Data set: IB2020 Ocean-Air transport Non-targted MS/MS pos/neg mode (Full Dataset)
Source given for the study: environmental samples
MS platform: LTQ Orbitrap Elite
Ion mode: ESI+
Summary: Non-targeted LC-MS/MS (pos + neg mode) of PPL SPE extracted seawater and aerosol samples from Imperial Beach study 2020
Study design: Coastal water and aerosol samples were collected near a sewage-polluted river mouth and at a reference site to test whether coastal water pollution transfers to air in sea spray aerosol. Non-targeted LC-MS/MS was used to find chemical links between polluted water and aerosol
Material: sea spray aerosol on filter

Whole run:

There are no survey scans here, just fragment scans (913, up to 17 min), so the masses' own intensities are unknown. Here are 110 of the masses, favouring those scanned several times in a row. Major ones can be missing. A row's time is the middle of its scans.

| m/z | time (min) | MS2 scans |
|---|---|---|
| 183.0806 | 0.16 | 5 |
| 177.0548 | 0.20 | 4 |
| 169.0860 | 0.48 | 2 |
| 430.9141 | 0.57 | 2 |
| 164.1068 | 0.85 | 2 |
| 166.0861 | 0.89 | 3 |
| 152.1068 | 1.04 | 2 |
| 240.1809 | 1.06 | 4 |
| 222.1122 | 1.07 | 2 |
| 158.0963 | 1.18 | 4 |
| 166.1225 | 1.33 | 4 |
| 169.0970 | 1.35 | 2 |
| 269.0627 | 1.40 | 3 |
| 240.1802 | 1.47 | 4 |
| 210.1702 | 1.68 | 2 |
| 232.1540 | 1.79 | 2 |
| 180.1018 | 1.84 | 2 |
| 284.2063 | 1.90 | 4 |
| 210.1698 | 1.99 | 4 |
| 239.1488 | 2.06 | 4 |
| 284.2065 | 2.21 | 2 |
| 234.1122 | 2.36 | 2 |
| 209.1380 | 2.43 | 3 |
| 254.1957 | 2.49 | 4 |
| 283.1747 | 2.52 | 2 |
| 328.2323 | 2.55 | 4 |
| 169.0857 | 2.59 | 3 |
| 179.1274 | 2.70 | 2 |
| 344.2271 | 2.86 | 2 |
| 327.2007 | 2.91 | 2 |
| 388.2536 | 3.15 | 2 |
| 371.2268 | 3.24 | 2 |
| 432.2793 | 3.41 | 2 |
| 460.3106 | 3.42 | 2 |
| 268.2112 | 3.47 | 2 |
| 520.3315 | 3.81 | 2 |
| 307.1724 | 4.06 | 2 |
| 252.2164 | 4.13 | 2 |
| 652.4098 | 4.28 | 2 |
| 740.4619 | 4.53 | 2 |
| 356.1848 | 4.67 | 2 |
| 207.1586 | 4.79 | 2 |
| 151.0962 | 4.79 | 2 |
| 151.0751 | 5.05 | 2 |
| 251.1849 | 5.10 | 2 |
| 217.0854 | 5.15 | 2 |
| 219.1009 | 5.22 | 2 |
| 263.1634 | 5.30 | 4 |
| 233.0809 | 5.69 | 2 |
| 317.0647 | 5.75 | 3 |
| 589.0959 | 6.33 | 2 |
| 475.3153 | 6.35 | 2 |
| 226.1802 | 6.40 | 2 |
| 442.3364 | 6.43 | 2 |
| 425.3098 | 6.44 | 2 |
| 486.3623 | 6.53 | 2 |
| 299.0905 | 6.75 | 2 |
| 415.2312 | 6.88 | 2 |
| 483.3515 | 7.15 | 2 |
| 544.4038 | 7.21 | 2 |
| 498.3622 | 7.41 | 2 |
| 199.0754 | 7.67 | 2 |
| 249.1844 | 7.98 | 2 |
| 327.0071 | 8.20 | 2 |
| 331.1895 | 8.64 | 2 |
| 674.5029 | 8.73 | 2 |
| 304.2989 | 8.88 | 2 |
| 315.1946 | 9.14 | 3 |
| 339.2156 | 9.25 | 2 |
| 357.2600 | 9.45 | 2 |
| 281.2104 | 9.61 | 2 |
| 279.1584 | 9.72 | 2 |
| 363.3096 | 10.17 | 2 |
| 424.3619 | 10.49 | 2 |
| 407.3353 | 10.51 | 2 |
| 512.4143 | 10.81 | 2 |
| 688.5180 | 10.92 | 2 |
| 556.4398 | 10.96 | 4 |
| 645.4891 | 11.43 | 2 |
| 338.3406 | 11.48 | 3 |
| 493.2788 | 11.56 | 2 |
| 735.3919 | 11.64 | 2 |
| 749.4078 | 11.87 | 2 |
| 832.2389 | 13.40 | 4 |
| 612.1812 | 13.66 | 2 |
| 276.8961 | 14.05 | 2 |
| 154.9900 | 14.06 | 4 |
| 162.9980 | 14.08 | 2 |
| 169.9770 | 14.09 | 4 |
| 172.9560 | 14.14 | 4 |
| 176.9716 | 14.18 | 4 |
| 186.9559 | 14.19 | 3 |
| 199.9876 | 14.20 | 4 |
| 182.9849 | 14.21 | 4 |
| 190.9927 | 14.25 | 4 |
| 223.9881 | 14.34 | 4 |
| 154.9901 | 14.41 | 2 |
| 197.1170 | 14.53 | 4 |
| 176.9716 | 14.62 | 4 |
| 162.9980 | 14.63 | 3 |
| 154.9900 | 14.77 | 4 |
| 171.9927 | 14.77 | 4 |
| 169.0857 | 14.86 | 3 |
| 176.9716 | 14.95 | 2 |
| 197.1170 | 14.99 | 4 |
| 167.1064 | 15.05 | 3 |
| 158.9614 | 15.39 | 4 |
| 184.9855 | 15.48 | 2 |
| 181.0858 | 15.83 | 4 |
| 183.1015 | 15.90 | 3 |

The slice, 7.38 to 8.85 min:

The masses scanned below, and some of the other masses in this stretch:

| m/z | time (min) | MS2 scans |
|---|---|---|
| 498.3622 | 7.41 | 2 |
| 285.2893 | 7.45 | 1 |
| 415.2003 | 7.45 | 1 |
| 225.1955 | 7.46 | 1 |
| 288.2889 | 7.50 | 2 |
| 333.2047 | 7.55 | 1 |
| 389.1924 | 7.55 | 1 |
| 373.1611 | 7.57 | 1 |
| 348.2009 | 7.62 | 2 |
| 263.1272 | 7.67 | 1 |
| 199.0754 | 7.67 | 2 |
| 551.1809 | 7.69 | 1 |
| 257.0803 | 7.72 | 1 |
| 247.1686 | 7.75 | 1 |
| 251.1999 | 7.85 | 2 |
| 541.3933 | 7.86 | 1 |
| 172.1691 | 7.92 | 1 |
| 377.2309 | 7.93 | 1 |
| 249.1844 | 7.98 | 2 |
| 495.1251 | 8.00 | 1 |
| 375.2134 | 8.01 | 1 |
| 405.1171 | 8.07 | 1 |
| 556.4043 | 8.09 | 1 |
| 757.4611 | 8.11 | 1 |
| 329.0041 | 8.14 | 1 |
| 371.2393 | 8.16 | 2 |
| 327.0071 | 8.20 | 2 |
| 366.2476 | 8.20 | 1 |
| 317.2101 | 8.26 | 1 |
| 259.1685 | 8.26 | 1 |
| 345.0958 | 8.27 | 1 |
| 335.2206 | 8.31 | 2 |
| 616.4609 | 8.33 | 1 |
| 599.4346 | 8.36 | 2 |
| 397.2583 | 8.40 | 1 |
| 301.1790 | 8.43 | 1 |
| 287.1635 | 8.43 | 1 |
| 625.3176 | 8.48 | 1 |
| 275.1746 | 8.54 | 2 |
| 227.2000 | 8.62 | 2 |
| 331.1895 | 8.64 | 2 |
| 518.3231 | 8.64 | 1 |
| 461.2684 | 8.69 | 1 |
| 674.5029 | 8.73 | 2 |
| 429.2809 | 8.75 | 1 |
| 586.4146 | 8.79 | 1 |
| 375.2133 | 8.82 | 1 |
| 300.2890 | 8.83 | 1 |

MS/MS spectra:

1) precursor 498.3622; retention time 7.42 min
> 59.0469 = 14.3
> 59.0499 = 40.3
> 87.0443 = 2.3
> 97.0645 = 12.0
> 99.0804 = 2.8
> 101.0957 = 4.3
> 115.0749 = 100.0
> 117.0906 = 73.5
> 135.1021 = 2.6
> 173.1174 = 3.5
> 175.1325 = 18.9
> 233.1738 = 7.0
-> C24H52NO9+; most likely C24H48O9 as [M+NH4]+. No structure assigned. Class: Organooxygen compounds.
Fragment ions:
m/z 233.1738 C12H25O4+
m/z 175.1325 C9H19O3+
m/z 117.0906 C6H13O2+
m/z 115.0749 C6H11O2+
m/z 101.0957 C6H13O+
m/z 97.0645 C6H9O+
m/z 59.0499 C3H7O+

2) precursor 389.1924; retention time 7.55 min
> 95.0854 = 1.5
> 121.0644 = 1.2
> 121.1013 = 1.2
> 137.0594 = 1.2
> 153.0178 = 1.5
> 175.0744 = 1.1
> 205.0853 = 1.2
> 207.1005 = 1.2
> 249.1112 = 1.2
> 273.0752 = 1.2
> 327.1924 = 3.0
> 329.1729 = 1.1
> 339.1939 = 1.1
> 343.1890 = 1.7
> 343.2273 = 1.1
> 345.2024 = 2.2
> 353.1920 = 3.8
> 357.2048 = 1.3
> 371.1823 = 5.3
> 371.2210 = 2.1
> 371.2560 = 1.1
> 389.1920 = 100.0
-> C20H30NaO6+; most likely C20H30O6 as [M+Na]+. No structure assigned.
Fragment ions:
m/z 389.1920 C20H30NaO6+ (precursor)
m/z 371.1823 C20H28NaO5+
m/z 345.2024 C19H30NaO4+
m/z 329.1729 C20H25O4+
m/z 327.1924 C19H28NaO3+
m/z 249.1112 C14H17O4+
m/z 207.1005 C12H15O3+
m/z 205.0853 C12H13O3+
m/z 175.0744 C11H11O2+
m/z 153.0178 C7H5O4+
m/z 137.0594 C8H9O2+
m/z 121.1013 C9H13+
m/z 121.0644 C8H9O+
m/z 95.0854 C7H11+

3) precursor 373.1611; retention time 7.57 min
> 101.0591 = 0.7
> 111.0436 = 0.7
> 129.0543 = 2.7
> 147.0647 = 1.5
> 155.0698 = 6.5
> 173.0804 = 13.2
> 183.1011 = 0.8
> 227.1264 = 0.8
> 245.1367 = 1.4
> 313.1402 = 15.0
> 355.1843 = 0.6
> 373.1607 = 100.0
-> The ion is C19H26NaO6+. Another ion of the same compound would help confirm this.
Fragment ions:
m/z 373.1607 C19H26NaO6+ (precursor)
m/z 313.1402 C17H22NaO4+
m/z 245.1367 C12H21O5+
m/z 227.1264 C12H19O4+
m/z 183.1011 C10H15O3+
m/z 173.0804 C8H13O4+
m/z 155.0698 C8H11O3+
m/z 147.0647 C6H11O4+
m/z 129.0543 C6H9O3+
m/z 111.0436 C6H7O2+
m/z 101.0591 C5H9O2+

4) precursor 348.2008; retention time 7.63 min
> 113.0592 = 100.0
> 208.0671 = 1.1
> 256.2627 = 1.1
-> Ion formula probably C16H30NO7+. Class: Carboxylic acids and derivatives.
Fragment ions:
m/z 113.0592 C6H9O2+

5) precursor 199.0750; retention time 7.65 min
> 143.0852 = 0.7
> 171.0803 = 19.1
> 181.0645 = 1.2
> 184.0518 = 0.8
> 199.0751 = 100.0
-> C13H11O2+; most likely C13H10O2 as [M+H]+. No structure assigned.
Chance of each structure for C13H10O2 [M+H]+:
2-methyl-9bH-dibenzofuran-1-one, CC1=CC=C2Oc3ccccc3C2C1=O 0.12
6-hydroxy-1,2-dihydroacenaphthylene-5-carbaldehyde, O=Cc1ccc2c3c(ccc(O)c13)CC2 0.04
something else 0.84
Fragment ions:
m/z 199.0751 C13H11O2+ (precursor)
m/z 181.0645 C13H9O+
m/z 171.0803 C12H11O+

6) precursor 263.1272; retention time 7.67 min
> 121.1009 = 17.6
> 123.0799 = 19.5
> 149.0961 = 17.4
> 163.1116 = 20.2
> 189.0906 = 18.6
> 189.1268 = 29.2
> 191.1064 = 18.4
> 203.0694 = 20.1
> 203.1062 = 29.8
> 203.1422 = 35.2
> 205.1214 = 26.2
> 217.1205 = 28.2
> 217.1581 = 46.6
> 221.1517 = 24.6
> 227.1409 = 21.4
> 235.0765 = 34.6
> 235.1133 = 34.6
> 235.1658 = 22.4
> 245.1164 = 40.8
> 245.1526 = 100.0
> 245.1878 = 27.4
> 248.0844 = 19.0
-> The ion is C15H19O4+.
Chance of each structure for C15H18O4 [M+H]+:
Helenalin, C=C1C(=O)OC2CC(C)C3C=CC(=O)C3(C)C(O)C12 0.46
Austricine, CC1=CC(=O)C2=C(C)CC(O)C3C(C)C(=O)OC3C12 0.07
something else 0.47
Fragment ions:
m/z 245.1164 C15H17O3+
m/z 205.1214 C13H17O2+
m/z 203.1062 C13H15O2+
m/z 203.0694 C12H11O3+
m/z 191.1064 C12H15O2+
m/z 189.1268 C13H17O+
m/z 189.0906 C12H13O2+
m/z 163.1116 C11H15O+
m/z 149.0961 C10H13O+
m/z 123.0799 C8H11O+
m/z 121.1009 C9H13+

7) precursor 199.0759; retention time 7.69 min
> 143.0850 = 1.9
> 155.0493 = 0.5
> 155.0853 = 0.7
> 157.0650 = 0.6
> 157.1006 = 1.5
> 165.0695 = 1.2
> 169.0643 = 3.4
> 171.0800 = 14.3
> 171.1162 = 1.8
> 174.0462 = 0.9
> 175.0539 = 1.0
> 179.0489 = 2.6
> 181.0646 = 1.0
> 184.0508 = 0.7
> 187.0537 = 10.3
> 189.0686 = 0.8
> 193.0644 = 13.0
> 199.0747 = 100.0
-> Mass differences fit CO to 171.0800, CH2O to 169.0643. Low-mass fragments fit 155.0853 C12H11+, 143.0850 C11H11+.

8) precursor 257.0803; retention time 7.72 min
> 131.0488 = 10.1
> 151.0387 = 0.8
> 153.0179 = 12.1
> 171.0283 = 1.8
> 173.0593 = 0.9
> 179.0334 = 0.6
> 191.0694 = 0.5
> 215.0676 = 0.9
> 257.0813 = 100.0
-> Pinocembrin, C15H12O4, [M+H]+, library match (level 2). SMILES O=C1CC(c2ccccc2)Oc2cc(O)cc(O)c21. Class: Phenylpropanoids and polyketides > Flavonoids.
Fragment ions:
m/z 257.0813 C15H13O4+ (precursor)
m/z 191.0694 C11H11O3+
m/z 179.0334 C9H7O4+ from *C1CC(=O)c2c(O)cc(O)cc2O1
m/z 173.0593 C11H9O2+
m/z 153.0179 C7H5O4+
m/z 151.0387 C8H7O3+
m/z 131.0488 C9H7O+

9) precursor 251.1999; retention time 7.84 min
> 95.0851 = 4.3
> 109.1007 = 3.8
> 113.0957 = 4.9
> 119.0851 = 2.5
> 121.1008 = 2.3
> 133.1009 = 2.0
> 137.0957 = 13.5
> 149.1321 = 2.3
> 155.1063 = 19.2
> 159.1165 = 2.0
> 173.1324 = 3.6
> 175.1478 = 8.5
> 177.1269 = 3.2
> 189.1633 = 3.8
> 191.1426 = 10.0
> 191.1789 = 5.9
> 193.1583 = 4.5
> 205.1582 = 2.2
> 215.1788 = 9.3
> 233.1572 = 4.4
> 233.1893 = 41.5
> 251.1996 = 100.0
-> C16H27O2+; most likely C16H26O2 as [M+H]+. No structure assigned.
Fragment ions:
m/z 251.1996 C16H27O2+ (precursor)
m/z 233.1893 C16H25O+
m/z 215.1788 C16H23+
m/z 205.1582 C14H21O+
m/z 193.1583 C13H21O+
m/z 191.1789 C14H23+
m/z 191.1426 C13H19O+
m/z 189.1633 C14H21+
m/z 177.1269 C12H17O+
m/z 175.1478 C13H19+
m/z 173.1324 C13H17+
m/z 155.1063 C9H15O2+
m/z 149.1321 C11H17+
m/z 137.0957 C9H13O+
m/z 133.1009 C10H13+
m/z 121.1008 C9H13+
m/z 119.0851 C9H11+
m/z 113.0957 C7H13O+
m/z 109.1007 C8H13+
m/z 95.0851 C7H11+

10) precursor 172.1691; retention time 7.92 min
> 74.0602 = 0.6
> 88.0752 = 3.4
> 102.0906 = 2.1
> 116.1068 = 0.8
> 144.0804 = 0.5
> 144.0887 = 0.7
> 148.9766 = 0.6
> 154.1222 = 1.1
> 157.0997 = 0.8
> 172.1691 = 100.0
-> C10H22NO+; most likely C10H21NO as [M+H]+. No structure assigned.
Chance of each structure for C10H21NO [M+H]+:
Decanamide, CCCCCCCCCC(N)=O 0.13
something else 0.87
Fragment ions:
m/z 172.1691 C10H22NO+ (precursor)
m/z 116.1068 C6H14NO+
m/z 102.0906 C5H12NO+
m/z 88.0752 C4H10NO+
m/z 74.0602 C3H8NO+

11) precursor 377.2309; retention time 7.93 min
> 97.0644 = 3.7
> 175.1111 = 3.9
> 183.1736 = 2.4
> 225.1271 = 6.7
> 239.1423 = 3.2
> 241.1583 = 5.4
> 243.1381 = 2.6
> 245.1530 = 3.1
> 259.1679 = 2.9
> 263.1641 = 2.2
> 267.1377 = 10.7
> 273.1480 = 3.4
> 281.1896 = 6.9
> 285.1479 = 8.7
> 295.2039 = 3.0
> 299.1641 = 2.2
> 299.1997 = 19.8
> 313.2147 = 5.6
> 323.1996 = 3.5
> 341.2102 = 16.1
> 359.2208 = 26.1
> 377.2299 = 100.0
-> The ion is C22H33O5+.
Fragment ions:
m/z 377.2299 C22H33O5+ (precursor)
m/z 359.2208 C22H31O4+
m/z 341.2102 C22H29O3+
m/z 323.1996 C22H27O2+
m/z 313.2147 C21H29O2+
m/z 299.1997 C20H27O2+
m/z 299.1641 C19H23O3+
m/z 295.2039 C21H27O+
m/z 281.1896 C20H25O+
m/z 273.1480 C17H21O3+
m/z 263.1641 C16H23O3+
m/z 259.1679 C17H23O2+
m/z 245.1530 C16H21O2+
m/z 243.1381 C16H19O2+
m/z 241.1583 C17H21O+
m/z 183.1736 C12H23O+
m/z 175.1111 C12H15O+
m/z 97.0644 C6H9O+

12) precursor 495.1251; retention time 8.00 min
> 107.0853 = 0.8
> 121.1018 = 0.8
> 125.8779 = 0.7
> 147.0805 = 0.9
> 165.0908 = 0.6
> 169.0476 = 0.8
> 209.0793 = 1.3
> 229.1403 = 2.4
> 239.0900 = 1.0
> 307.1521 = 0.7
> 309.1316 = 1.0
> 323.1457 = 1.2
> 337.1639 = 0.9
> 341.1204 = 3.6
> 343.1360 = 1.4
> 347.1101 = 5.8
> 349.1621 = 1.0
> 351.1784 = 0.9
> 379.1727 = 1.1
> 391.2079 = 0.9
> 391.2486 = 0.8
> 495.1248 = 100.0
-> Low-mass fragments fit 165.0908 C10H13O2+, 107.0853 C8H11+.

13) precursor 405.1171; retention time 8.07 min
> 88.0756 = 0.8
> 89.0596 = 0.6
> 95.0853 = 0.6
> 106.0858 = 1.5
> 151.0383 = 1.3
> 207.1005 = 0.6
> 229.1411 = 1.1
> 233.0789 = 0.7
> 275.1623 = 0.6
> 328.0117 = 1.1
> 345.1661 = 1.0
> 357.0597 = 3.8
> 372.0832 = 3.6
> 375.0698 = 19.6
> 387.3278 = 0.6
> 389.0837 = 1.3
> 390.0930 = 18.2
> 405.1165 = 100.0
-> C20H21O9+; most likely C20H20O9 as [M+H]+. No structure assigned. Class: Flavonoids.
Fragment ions:
m/z 405.1165 C20H21O9+ (precursor)
m/z 390.0930 C19H18O9+•
m/z 375.0698 C18H15O9+
m/z 372.0832 C19H16O8+•
m/z 357.0597 C18H13O8+
m/z 151.0383 C8H7O3+

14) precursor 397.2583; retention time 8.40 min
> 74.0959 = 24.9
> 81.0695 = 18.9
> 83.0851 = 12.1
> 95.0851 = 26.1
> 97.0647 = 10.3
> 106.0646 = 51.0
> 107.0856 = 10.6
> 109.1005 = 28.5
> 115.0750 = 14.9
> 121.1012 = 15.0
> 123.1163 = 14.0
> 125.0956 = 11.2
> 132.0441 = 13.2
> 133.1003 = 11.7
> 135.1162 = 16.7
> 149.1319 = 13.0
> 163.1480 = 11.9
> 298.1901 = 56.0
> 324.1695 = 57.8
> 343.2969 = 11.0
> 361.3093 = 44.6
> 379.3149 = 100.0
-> C23H33N4O2+; most likely C23H32N4O2 as [M+H]+. No structure assigned. Class: Benzene and substituted derivatives. A better scan would help confirm this.
Chance of each structure for C23H32N4O2 [M+H]+:
CCCCNC(=O)Nc1ccc(Cc2ccc(NC(=O)NCCCC)cc2)cc1 0.33
CC(C)CNC(=O)Nc1ccc(Cc2ccc(NC(=O)NCC(C)C)cc2)cc1 0.13
something else 0.54
Fragment ions:
m/z 324.1695 C19H22N3O2+
m/z 298.1901 C18H24N3O+
m/z 163.1480 C12H19+
m/z 149.1319 C11H17+
m/z 135.1162 C10H15+
m/z 133.1003 C10H13+
m/z 132.0441 C8H6NO+
m/z 125.0956 C8H13O+
m/z 123.1163 C9H15+
m/z 121.1012 C9H13+
m/z 115.0750 C6H11O2+
m/z 109.1005 C8H13+
m/z 107.0856 C8H11+
m/z 106.0646 C7H8N+
m/z 97.0647 C6H9O+
m/z 95.0851 C7H11+
m/z 83.0851 C6H11+
m/z 81.0695 C6H9+
m/z 74.0959 C4H12N+

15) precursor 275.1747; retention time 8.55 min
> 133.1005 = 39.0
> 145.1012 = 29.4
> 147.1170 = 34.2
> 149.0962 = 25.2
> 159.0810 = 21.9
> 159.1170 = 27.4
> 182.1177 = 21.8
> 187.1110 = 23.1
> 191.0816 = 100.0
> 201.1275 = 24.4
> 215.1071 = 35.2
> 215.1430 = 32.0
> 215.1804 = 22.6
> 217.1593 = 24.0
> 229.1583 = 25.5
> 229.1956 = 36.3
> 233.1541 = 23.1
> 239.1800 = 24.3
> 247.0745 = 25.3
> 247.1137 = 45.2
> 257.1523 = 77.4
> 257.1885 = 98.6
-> The ion is C16H23N2O2+. A better scan would help confirm this.

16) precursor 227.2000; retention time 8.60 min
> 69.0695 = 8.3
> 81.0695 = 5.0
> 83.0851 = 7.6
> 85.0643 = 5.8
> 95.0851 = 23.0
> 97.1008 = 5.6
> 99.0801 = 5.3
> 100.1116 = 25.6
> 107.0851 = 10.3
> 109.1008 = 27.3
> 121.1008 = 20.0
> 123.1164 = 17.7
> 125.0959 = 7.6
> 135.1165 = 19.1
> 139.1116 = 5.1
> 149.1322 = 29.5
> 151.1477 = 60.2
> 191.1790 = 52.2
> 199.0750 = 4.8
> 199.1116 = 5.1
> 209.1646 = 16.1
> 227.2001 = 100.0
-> C14H27O2+; most likely C14H26O2 as [M+H]+. No structure assigned.
Fragment ions:
m/z 227.2001 C14H27O2+ (precursor)
m/z 191.1790 C14H23+
m/z 151.1477 C11H19+
m/z 149.1322 C11H17+
m/z 139.1116 C9H15O+
m/z 125.0959 C8H13O+
m/z 123.1164 C9H15+
m/z 121.1008 C9H13+
m/z 109.1008 C8H13+
m/z 107.0851 C8H11+
m/z 99.0801 C6H11O+
m/z 97.1008 C7H13+
m/z 95.0851 C7H11+
m/z 85.0643 C5H9O+
m/z 83.0851 C6H11+
m/z 81.0695 C6H9+
m/z 69.0695 C5H9+

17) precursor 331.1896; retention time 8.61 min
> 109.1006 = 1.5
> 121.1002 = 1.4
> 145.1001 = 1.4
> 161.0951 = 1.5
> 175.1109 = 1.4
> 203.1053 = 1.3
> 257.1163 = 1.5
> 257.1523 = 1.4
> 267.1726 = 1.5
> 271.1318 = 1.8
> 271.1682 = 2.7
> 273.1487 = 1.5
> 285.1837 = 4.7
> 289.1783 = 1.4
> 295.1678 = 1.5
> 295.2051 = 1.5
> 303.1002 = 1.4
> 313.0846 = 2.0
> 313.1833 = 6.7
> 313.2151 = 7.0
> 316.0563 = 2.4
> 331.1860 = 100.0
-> Mass differences fit 2 H2O to 295.1678, CH2O2 to 285.1837, C2H4O2 to 271.1682, CH2O2 + H2O to 267.1726. Low-mass fragments fit 161.0951 C11H13O+, 109.1006 C8H13+.

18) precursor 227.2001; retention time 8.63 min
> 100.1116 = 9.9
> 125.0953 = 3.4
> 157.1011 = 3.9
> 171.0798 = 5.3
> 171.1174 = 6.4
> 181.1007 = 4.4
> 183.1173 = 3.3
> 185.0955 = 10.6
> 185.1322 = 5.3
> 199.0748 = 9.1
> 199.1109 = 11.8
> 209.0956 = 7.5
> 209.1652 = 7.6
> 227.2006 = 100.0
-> The ion is C14H27O2+. A better scan would help confirm this.

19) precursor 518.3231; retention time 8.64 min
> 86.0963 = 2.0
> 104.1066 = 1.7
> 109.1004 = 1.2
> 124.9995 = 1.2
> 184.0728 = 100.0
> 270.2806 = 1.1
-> Probably LPC 18:3, C26H48NO7P, as [M+H]+.
Fragment ions:
m/z 184.0728 C5H15NO4P+

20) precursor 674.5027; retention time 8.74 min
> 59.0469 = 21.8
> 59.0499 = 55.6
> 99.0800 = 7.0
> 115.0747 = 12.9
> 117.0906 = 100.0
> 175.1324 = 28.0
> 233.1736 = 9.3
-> [M+NH4]+ of C33H68O12, probably PPG (11), CC(O)COC(C)COC(C)COC(C)COC(C)COC(C)COC(C)COC(C)COC(C)COC(C)COC(C)CO. Class: Organooxygen compounds.
Chance of each structure for C33H68O12 [M+NH4]+:
PPG (11), CC(O)COC(C)COC(C)COC(C)COC(C)COC(C)COC(C)COC(C)COC(C)COC(C)COC(C)CO 0.88
something else 0.12
Fragment ions:
m/z 233.1736 C12H25O4+
m/z 175.1324 C9H19O3+
m/z 117.0906 C6H13O2+
m/z 115.0747 C6H11O2+
m/z 99.0800 C6H11O+
m/z 59.0499 C3H7O+

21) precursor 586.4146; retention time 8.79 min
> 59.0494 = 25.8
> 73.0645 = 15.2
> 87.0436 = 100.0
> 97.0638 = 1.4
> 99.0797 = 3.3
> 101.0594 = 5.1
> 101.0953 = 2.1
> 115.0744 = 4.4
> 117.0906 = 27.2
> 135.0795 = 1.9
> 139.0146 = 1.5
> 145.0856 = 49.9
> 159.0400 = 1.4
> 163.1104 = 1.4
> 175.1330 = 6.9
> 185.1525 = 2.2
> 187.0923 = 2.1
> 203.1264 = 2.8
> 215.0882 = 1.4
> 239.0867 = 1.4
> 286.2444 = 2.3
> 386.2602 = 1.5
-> C28H60NO11+; most likely C28H56O11 as [M+NH4]+. No structure assigned.
Fragment ions:
m/z 175.1330 C9H19O3+
m/z 145.0856 C7H13O3+
m/z 117.0906 C6H13O2+
m/z 115.0744 C6H11O2+
m/z 101.0594 C5H9O2+
m/z 87.0436 C4H7O2+
m/z 73.0645 C4H9O+
m/z 59.0494 C3H7O+

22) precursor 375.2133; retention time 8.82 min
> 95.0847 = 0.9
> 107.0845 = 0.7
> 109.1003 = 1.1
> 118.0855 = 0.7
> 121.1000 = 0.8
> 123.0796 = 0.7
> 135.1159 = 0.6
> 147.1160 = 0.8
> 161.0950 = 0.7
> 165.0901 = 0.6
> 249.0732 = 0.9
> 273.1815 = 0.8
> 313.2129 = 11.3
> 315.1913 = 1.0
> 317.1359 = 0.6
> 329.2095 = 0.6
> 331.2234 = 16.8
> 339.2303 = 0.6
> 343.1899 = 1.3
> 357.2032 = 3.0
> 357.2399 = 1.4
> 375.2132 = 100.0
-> C20H32NaO5+; most likely C20H32O5 as [M+Na]+. No structure assigned.
Chance of each structure for C20H32O5 [M+Na]+:
Neorustmicin D, CCC1OC(=O)C(C)C(O)C(=O)CC(C)=CC(C)C(O)C(C)=CC1C 0.15
Narbonolide, CCC1OC(=O)C(C)C(=O)C(C)C(O)C(C)CC(C)C(=O)C=CC1C 0.08
Neorustmicin C, CCC1OC(=O)C(C)C(O)C(C)=CC(=O)CC(C)C(O)C(C)=CC1C 0.07
something else 0.70
Fragment ions:
m/z 375.2132 C20H32NaO5+ (precursor)
m/z 357.2032 C20H30NaO4+
m/z 331.2234 C19H32NaO3+
m/z 315.1913 C18H28NaO3+
m/z 313.2129 C19H30NaO2+
m/z 273.1815 C16H26NaO2+
m/z 249.0732 C11H14NaO5+
m/z 161.0950 C11H13O+
m/z 147.1160 C11H15+
m/z 123.0796 C8H11O+
m/z 121.1000 C9H13+
m/z 109.1003 C8H13+
m/z 107.0845 C8H11+
m/z 95.0847 C7H11+

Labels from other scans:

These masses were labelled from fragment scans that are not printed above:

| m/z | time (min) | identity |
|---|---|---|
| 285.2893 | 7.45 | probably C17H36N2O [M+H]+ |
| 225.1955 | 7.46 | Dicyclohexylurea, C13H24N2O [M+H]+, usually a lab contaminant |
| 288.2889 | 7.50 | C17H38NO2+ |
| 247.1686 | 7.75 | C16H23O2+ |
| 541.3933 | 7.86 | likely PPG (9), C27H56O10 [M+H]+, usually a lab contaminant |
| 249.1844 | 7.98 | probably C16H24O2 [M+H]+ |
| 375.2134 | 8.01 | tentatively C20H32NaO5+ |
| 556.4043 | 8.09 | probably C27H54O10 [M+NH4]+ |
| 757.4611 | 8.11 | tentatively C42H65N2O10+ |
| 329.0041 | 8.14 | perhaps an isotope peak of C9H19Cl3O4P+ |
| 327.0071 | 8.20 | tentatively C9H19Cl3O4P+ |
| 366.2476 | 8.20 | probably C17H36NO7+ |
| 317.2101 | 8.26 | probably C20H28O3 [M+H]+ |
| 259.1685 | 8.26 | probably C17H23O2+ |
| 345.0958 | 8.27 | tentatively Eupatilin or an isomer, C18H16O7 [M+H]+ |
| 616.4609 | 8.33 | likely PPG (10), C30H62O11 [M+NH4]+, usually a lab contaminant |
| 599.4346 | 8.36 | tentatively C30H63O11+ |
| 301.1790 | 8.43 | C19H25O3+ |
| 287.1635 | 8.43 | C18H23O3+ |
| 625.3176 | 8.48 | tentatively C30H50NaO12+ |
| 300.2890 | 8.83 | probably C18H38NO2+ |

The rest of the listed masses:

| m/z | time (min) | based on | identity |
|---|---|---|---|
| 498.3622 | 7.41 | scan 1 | probably C24H48O9 [M+NH4]+ |
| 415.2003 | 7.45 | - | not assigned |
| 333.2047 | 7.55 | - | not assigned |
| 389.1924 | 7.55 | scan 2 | probably C20H30O6 [M+Na]+ |
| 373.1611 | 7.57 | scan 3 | probably C19H26NaO6+ |
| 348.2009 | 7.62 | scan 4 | tentatively C16H30NO7+ |
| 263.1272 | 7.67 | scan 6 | C15H19O4+ |
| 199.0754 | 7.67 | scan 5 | probably C13H10O2 [M+H]+ |
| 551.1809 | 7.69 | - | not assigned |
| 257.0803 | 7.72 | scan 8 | putatively Pinocembrin, C15H12O4 [M+H]+ |
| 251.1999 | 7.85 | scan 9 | probably C16H26O2 [M+H]+ |
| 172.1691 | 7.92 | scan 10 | probably C10H21NO [M+H]+ |
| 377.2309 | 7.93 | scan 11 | C22H33O5+ |
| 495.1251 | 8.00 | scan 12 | not assigned |
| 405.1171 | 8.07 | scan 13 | probably C20H20O9 [M+H]+ |
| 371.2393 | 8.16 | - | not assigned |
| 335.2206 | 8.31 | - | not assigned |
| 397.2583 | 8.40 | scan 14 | probably C23H32N4O2 [M+H]+ |
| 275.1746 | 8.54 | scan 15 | probably C16H23N2O2+ |
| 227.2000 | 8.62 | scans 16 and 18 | probably C14H26O2 [M+H]+ |
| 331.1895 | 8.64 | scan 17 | not assigned |
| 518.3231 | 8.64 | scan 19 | likely LPC 18:3, C26H48NO7P [M+H]+ |
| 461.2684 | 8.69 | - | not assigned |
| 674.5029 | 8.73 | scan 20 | likely PPG (11), C33H68O12 [M+NH4]+, usually a lab contaminant |
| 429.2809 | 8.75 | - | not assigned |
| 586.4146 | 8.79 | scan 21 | probably C28H56O11 [M+NH4]+ |
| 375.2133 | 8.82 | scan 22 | probably C20H32O5 [M+Na]+ |